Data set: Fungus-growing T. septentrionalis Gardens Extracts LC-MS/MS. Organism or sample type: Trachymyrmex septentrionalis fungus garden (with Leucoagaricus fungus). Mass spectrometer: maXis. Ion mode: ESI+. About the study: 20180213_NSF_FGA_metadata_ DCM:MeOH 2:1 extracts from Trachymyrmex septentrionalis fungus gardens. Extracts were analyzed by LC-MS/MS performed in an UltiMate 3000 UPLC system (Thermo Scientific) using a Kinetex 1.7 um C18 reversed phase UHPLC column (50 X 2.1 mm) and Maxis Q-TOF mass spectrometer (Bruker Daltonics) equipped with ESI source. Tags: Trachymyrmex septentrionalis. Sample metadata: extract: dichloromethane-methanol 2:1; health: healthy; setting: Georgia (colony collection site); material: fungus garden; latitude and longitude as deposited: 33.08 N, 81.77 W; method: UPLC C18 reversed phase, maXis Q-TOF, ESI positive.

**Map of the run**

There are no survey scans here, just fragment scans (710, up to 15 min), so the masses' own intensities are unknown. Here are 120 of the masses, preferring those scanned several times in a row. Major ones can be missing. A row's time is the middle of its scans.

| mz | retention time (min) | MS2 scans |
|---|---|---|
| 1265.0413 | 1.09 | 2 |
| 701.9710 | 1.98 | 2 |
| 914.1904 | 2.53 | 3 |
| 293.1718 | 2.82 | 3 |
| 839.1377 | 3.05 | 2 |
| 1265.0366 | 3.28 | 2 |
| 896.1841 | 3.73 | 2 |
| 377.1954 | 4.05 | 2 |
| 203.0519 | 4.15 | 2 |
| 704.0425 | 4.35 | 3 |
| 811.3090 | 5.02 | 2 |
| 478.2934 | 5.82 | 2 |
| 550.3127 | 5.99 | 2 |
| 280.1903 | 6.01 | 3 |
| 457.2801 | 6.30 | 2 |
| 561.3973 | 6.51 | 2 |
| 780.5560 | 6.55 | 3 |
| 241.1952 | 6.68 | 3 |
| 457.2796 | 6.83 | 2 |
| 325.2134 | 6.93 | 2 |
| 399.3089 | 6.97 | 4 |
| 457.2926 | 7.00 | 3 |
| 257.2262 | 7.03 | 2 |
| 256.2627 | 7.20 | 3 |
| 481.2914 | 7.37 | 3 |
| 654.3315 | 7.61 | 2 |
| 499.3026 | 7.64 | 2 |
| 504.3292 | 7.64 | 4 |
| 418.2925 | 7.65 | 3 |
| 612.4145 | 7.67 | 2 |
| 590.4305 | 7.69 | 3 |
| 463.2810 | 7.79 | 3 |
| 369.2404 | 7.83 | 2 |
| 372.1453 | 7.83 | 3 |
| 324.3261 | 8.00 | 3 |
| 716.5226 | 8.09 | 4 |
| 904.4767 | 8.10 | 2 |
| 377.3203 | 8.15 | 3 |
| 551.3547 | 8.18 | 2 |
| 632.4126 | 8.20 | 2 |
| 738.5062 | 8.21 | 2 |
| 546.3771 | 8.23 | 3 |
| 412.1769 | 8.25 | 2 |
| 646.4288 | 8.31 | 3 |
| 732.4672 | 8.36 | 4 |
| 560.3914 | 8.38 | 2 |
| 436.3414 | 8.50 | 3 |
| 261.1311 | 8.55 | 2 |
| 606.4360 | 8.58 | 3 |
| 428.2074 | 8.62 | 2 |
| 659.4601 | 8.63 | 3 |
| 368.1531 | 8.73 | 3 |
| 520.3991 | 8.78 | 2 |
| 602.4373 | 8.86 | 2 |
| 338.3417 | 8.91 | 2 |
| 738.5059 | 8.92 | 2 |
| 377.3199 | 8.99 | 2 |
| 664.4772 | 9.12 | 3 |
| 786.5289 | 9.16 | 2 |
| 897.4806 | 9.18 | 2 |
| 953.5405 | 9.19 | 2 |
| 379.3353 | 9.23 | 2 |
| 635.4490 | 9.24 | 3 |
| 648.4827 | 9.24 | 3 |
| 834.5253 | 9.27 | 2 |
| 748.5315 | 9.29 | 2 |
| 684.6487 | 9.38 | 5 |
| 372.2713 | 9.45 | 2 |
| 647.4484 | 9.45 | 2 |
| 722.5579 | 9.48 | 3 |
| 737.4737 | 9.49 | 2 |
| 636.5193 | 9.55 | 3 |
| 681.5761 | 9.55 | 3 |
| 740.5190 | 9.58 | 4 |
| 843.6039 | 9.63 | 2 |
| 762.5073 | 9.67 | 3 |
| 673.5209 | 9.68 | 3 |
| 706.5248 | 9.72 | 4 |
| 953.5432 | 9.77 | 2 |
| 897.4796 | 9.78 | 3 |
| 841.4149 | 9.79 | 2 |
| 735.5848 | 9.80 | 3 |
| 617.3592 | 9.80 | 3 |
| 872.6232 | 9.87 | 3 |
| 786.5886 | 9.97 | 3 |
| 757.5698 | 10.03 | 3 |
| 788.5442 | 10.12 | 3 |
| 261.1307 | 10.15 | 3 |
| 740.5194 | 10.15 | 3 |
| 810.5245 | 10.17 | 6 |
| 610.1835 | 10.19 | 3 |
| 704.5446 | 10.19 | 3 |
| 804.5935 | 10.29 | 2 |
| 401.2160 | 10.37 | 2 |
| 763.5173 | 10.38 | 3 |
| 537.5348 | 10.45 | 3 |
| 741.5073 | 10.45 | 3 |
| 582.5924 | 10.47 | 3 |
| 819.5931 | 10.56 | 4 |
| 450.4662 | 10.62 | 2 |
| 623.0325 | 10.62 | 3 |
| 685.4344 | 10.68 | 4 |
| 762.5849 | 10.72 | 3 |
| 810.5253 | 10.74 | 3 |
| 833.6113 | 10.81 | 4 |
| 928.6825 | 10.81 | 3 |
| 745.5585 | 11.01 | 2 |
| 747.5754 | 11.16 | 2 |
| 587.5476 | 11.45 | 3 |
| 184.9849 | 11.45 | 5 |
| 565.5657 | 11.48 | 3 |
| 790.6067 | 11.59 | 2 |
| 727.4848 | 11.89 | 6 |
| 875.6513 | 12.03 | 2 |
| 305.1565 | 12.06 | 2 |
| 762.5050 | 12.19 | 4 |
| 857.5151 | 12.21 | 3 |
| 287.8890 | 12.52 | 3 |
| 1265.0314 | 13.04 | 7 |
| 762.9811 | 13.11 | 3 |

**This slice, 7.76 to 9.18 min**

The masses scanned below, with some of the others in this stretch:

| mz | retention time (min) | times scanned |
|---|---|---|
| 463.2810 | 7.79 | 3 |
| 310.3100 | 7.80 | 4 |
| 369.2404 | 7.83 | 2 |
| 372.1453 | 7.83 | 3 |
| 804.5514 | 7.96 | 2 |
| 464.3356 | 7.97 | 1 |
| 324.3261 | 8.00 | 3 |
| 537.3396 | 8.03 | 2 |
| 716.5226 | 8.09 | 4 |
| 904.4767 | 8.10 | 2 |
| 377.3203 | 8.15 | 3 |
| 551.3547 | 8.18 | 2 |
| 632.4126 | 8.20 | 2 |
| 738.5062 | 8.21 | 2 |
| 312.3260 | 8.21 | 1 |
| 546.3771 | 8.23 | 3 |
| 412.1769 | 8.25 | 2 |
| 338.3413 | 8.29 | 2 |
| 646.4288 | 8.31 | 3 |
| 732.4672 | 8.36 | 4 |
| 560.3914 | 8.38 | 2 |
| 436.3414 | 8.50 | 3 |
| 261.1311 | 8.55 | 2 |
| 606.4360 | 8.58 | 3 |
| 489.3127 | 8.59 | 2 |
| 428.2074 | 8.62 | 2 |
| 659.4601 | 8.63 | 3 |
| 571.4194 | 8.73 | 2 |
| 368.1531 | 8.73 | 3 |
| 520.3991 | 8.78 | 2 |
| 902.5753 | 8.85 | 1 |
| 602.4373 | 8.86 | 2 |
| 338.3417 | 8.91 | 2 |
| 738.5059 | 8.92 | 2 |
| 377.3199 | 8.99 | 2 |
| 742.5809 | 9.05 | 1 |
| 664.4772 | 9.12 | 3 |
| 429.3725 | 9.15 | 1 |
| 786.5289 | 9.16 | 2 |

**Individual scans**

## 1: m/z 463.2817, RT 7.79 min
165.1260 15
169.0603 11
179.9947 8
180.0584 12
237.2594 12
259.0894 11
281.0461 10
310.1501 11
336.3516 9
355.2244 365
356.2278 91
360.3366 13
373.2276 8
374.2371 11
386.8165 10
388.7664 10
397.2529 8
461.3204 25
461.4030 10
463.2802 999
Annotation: Ion formula probably C28H40NaO4+. This scan alone may not settle the call.
Structure candidates for C28H40O4 [M+Na]+, most likely first: Jiangxienone, CC(C)C(C)C=CC(C)C1CCC2C(=CC(=O)OC3(C)CCC=CC3=O)C(=O)CCC21C, p=0.25; not listed, p=0.75
Annotated peaks: 463.2802 = C28H40NaO4+ precursor; 165.1260 = C9H18NaO+

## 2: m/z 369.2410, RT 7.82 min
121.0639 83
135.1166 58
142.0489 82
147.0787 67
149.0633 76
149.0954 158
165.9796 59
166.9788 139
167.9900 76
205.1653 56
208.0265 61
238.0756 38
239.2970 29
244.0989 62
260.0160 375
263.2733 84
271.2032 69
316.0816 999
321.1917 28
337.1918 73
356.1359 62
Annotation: Ion formula probably C22H34NaO3+. Another ion of the same compound would help confirm this. Some main peaks are unassigned, so the spectrum may be mixed.

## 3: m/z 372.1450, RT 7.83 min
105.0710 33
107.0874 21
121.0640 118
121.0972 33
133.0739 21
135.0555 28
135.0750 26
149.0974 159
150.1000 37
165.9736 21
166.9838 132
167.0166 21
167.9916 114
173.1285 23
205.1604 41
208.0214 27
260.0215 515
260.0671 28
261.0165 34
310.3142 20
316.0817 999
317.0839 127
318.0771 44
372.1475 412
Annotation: Ion C21H26NOS2+, likely [M+H]+ of C21H25NOS2; structure open. Class: Benzothiazoles.
Structure candidates for C21H25NOS2 [M+H]+, most likely first: CC(C)(C)c1cc(Sc2nc3ccccc3s2)cc(C(C)(C)C)c1O (in silico), p=0.10; CC(C)(C)c1cc(Sc2nc3ccccc3s2)c(O)c(C(C)(C)C)c1 (in silico), p=0.06; not listed, p=0.84
Annotated peaks: 372.1475 = C21H26NOS2+ precursor; 316.0817 = C17H18NOS2+ (C4H8 lost); 260.0215 = C13H10NOS2+; 205.1604 = C14H21O+; 149.0974 = C10H13O+; 121.0640 = C8H9O+

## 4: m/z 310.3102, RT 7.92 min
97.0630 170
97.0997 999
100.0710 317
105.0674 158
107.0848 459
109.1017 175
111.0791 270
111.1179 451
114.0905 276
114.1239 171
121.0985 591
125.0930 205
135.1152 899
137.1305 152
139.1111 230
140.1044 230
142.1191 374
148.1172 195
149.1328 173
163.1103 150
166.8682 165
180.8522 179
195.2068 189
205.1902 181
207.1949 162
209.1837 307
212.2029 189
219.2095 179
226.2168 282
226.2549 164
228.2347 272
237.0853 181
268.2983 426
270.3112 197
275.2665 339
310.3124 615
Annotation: Ion formula probably C20H40NO+. This scan alone may not settle the call. Some main peaks are unassigned, so the spectrum may be mixed.

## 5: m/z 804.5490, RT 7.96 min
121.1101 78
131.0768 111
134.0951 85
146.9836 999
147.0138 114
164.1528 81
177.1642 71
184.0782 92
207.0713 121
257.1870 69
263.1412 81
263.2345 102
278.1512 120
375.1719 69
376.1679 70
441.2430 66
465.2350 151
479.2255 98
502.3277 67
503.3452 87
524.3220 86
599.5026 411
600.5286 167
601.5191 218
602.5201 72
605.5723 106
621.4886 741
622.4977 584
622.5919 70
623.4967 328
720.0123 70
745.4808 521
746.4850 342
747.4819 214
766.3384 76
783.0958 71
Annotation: Ion formula probably C44H80NNaO8P+. Class: Glycerophospholipids.
Annotated peaks: 747.4819 = C40H71NNaO8P+•; 746.4850 = C41H72NaO8P+•; 745.4808 = C41H71NaO8P+ (C3H9N lost); 503.3452 = C25H53NaO6P+; 263.2345 = C16H32NaO+; 257.1870 = C16H26NaO+; 177.1642 = C13H21+; 146.9836 = C4H4O4P+; 134.0951 = C7H13NNa+

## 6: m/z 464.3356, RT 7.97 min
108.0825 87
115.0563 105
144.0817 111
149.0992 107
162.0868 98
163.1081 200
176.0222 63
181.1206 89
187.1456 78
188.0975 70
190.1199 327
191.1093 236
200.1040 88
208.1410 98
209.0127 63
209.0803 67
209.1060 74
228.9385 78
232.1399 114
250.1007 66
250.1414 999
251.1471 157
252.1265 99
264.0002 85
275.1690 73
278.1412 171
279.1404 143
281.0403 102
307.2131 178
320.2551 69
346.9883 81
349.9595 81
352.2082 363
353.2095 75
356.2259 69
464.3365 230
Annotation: Ion formula probably C27H46NO5+. This scan alone may not settle the call.

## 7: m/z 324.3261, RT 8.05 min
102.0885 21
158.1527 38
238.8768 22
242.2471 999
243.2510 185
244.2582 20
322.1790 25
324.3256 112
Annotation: Ion C21H42NO+, likely [M+H]+ of C21H41NO; structure open. This scan alone may not settle the call.
Annotated peaks: 324.3256 = C21H42NO+ precursor; 242.2471 = C15H32NO+ (C6H10 lost)

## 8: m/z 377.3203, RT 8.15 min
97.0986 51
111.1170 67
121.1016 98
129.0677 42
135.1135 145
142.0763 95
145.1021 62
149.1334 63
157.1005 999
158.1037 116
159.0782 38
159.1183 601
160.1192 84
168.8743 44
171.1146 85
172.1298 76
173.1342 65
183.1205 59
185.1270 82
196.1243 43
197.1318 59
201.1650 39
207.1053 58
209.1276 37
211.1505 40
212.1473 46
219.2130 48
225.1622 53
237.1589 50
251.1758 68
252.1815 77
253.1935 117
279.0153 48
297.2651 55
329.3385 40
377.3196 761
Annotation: Ion formula probably C28H41+. Another ion of the same compound would help confirm this.
Annotated peaks: 377.3196 = C28H41+ precursor; 253.1935 = C19H25+; 225.1622 = C17H21+; 197.1318 = C15H17+; 157.1005 = C12H13+; 149.1334 = C11H17+; 145.1021 = C11H13+; 121.1016 = C9H13+; 111.1170 = C8H15+

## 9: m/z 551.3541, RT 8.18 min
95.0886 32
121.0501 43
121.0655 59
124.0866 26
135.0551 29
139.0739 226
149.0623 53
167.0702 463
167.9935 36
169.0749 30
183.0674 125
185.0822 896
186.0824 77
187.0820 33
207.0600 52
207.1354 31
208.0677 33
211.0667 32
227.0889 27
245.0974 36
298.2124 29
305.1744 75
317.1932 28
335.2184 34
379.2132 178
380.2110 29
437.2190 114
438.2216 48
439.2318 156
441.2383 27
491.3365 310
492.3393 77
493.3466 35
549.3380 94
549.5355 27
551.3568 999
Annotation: Ion C29H52NaO8+, likely [M+Na]+ of C29H52O8; structure open.
Annotated peaks: 551.3568 = C29H52NaO8+ precursor; 439.2318 = C21H36NaO8+; 305.1744 = C16H26NaO4+; 185.0822 = C9H13O4+; 167.0702 = C9H11O3+; 139.0739 = C6H12NaO2+; 121.0655 = C8H9O+; 121.0501 = C4H9O4+

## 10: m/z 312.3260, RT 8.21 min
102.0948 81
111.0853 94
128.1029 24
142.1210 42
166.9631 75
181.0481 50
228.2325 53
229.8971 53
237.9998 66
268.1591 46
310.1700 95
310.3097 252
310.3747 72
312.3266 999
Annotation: Ion formula probably C20H42NO+.

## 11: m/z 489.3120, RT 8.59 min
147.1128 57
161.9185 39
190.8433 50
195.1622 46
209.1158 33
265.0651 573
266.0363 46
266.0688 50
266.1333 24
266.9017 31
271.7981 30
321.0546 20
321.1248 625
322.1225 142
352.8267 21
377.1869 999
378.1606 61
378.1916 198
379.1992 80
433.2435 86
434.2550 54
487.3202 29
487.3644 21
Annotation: Ion C29H46O4P+, likely [M+H]+ of C29H45O4P; structure open. Class: Organic phosphoric acids and derivatives.
Annotated peaks: 377.1869 = C21H30O4P+; 321.1248 = C17H22O4P+

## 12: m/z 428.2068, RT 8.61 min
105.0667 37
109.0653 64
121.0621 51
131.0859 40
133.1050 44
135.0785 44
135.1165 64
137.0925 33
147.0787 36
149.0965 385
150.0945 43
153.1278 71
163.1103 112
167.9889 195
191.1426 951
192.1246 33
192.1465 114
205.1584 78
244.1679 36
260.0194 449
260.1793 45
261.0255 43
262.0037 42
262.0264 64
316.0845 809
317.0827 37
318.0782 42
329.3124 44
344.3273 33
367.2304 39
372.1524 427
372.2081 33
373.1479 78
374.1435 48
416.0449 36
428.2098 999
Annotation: Ion C25H34NOS2+, likely [M+H]+ of C25H33NOS2; structure open. Class: Benzothiazoles.
Annotated peaks: 428.2098 = C25H34NOS2+ precursor; 316.0845 = C17H18NOS2+; 260.0194 = C13H10NOS2+; 205.1584 = C14H21O+; 191.1426 = C13H19O+; 153.1278 = C10H17O+; 150.0945 = C6H16NOS+; 149.0965 = C10H13O+; 135.1165 = C10H15+; 133.1050 = C7H17S+; 131.0859 = C10H11+; 109.0653 = C7H9O+

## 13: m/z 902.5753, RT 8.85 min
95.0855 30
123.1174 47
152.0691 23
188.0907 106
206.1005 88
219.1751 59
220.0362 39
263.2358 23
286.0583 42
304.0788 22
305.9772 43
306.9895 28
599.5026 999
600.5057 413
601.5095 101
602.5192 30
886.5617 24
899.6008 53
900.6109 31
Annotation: Ion C47H85NO13P+, likely [M+H]+ of C47H84NO13P; structure open. Class: Glycerophospholipids.
Structure candidates for C47H84NO13P [M+H]+, most likely first: CCCCCC=CCC=CCCCCCCCC(=O)OCC(COP(=O)(O)OCCNCC1(O)OCC(O)C(O)C1O)OC(=O)CCCCCCCC=CCC=CCCCCC (in silico), p=0.22; not listed, p=0.78
Annotated peaks: 599.5026 = C39H67O4+; 286.0583 = C11H12NO8+; 219.1751 = C15H23O+; 188.0907 = C8H14NO4+; 123.1174 = C9H15+

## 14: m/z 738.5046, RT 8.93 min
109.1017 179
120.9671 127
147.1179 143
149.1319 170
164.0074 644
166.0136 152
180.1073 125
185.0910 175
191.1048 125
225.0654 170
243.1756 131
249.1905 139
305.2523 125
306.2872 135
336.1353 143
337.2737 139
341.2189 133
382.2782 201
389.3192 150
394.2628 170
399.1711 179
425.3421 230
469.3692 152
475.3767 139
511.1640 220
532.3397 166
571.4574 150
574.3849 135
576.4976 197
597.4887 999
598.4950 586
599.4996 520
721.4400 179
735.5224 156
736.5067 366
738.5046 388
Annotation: Fragments are those of a phosphatidylethanolamine. Mass fits PE 36:5, C41H72NO8P, as [M+H]+.
Annotated peaks: 738.5046 = C41H73NO8P+ precursor; 598.4950 = C35H69NO4P+; 597.4887 = C39H65O4+; 576.4976 = C36H66NO4+; 574.3849 = C30H57NO7P+; 532.3397 = C27H51NO7P+; 475.3767 = C30H51O4+; 399.1711 = C23H28O4P+; 337.2737 = C21H37O3+; 336.1353 = C17H23NO4P+; 243.1756 = C17H23O+; 149.1319 = C11H17+; 147.1179 = C11H15+; 109.1017 = C8H13+

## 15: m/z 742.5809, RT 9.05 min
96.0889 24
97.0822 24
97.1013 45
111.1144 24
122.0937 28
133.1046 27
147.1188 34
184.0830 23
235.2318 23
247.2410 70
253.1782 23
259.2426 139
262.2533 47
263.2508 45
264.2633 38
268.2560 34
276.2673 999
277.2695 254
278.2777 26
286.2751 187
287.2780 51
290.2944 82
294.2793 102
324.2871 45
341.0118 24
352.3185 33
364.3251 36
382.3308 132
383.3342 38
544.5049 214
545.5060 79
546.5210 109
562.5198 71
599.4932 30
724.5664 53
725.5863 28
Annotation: Lipid HexCer 36:2;O3 (C42H79NO9, [M+H]+); chains and positions are not fixed.
Annotated peaks: 562.5198 = C36H68NO3+; 546.5210 = C36H68NO2+; 382.3308 = C23H44NO3+; 294.2793 = C19H36NO+; 286.2751 = C17H36NO2+; 276.2673 = C19H34N+; 262.2533 = C18H32N+; 259.2426 = C19H31+; 247.2410 = C18H31+; 97.1013 = C7H13+

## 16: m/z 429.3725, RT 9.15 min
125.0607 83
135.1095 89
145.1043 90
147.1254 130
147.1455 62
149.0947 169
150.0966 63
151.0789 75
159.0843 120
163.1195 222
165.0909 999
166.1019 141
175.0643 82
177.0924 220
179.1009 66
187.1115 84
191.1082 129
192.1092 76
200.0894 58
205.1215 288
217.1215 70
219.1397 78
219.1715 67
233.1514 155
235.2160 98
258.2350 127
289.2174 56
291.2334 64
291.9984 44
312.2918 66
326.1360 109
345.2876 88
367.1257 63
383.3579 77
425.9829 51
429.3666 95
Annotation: The ion is C29H49O2+.
Annotated peaks: 291.2334 = C19H31O2+; 289.2174 = C19H29O2+; 258.2350 = C19H30+•; 219.1397 = C14H19O2+; 217.1215 = C14H17O2+; 205.1215 = C13H17O2+; 191.1082 = C12H15O2+; 187.1115 = C13H15O+; 177.0924 = C11H13O2+; 165.0909 = C10H13O2+; 125.0607 = C7H9O2+

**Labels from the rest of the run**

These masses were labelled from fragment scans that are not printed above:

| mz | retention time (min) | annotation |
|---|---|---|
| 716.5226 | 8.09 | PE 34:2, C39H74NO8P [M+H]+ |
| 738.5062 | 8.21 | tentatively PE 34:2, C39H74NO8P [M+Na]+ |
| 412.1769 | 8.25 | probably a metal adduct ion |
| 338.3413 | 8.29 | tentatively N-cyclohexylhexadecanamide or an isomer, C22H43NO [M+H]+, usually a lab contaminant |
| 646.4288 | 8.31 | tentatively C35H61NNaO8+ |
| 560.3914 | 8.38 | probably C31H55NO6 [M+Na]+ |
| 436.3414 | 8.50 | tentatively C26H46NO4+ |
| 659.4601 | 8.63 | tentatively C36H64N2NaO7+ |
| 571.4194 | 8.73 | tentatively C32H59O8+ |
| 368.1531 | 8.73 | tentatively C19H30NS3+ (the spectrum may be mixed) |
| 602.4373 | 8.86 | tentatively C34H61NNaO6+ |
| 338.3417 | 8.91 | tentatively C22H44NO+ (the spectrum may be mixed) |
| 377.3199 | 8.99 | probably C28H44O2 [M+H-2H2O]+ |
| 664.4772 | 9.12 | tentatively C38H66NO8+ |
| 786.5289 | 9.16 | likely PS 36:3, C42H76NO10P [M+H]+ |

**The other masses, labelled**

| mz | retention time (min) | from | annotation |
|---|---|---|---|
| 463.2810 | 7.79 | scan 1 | tentatively C28H40NaO4+ |
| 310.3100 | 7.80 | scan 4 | tentatively C20H40NO+ (the spectrum may be mixed) |
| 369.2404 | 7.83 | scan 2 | tentatively C22H34NaO3+ (the spectrum may be mixed) |
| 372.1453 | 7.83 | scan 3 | probably C21H25NOS2 [M+H]+ |
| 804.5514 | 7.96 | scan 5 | tentatively C44H80NNaO8P+ |
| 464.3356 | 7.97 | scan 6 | tentatively C27H46NO5+ |
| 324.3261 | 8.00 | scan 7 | probably C21H41NO [M+H]+ |
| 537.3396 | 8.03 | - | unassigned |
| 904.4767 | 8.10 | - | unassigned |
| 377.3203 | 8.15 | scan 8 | tentatively C28H41+ |
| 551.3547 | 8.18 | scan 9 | probably C29H52O8 [M+Na]+ |
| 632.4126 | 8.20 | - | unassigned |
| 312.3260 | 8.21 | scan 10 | tentatively C20H42NO+ |
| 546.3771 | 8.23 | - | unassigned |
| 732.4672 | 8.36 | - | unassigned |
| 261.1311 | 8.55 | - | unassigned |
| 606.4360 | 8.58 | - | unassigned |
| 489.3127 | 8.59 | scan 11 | probably C29H45O4P [M+H]+ |
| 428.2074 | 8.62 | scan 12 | probably C25H33NOS2 [M+H]+ |
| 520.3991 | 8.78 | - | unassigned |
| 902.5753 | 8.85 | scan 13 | probably C47H84NO13P [M+H]+ |
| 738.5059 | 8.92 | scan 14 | PE 36:5, C41H72NO8P [M+H]+ |
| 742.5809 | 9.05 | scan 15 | HexCer 36:2;O3, C42H79NO9 [M+H]+ |
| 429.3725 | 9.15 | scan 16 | C29H49O2+ |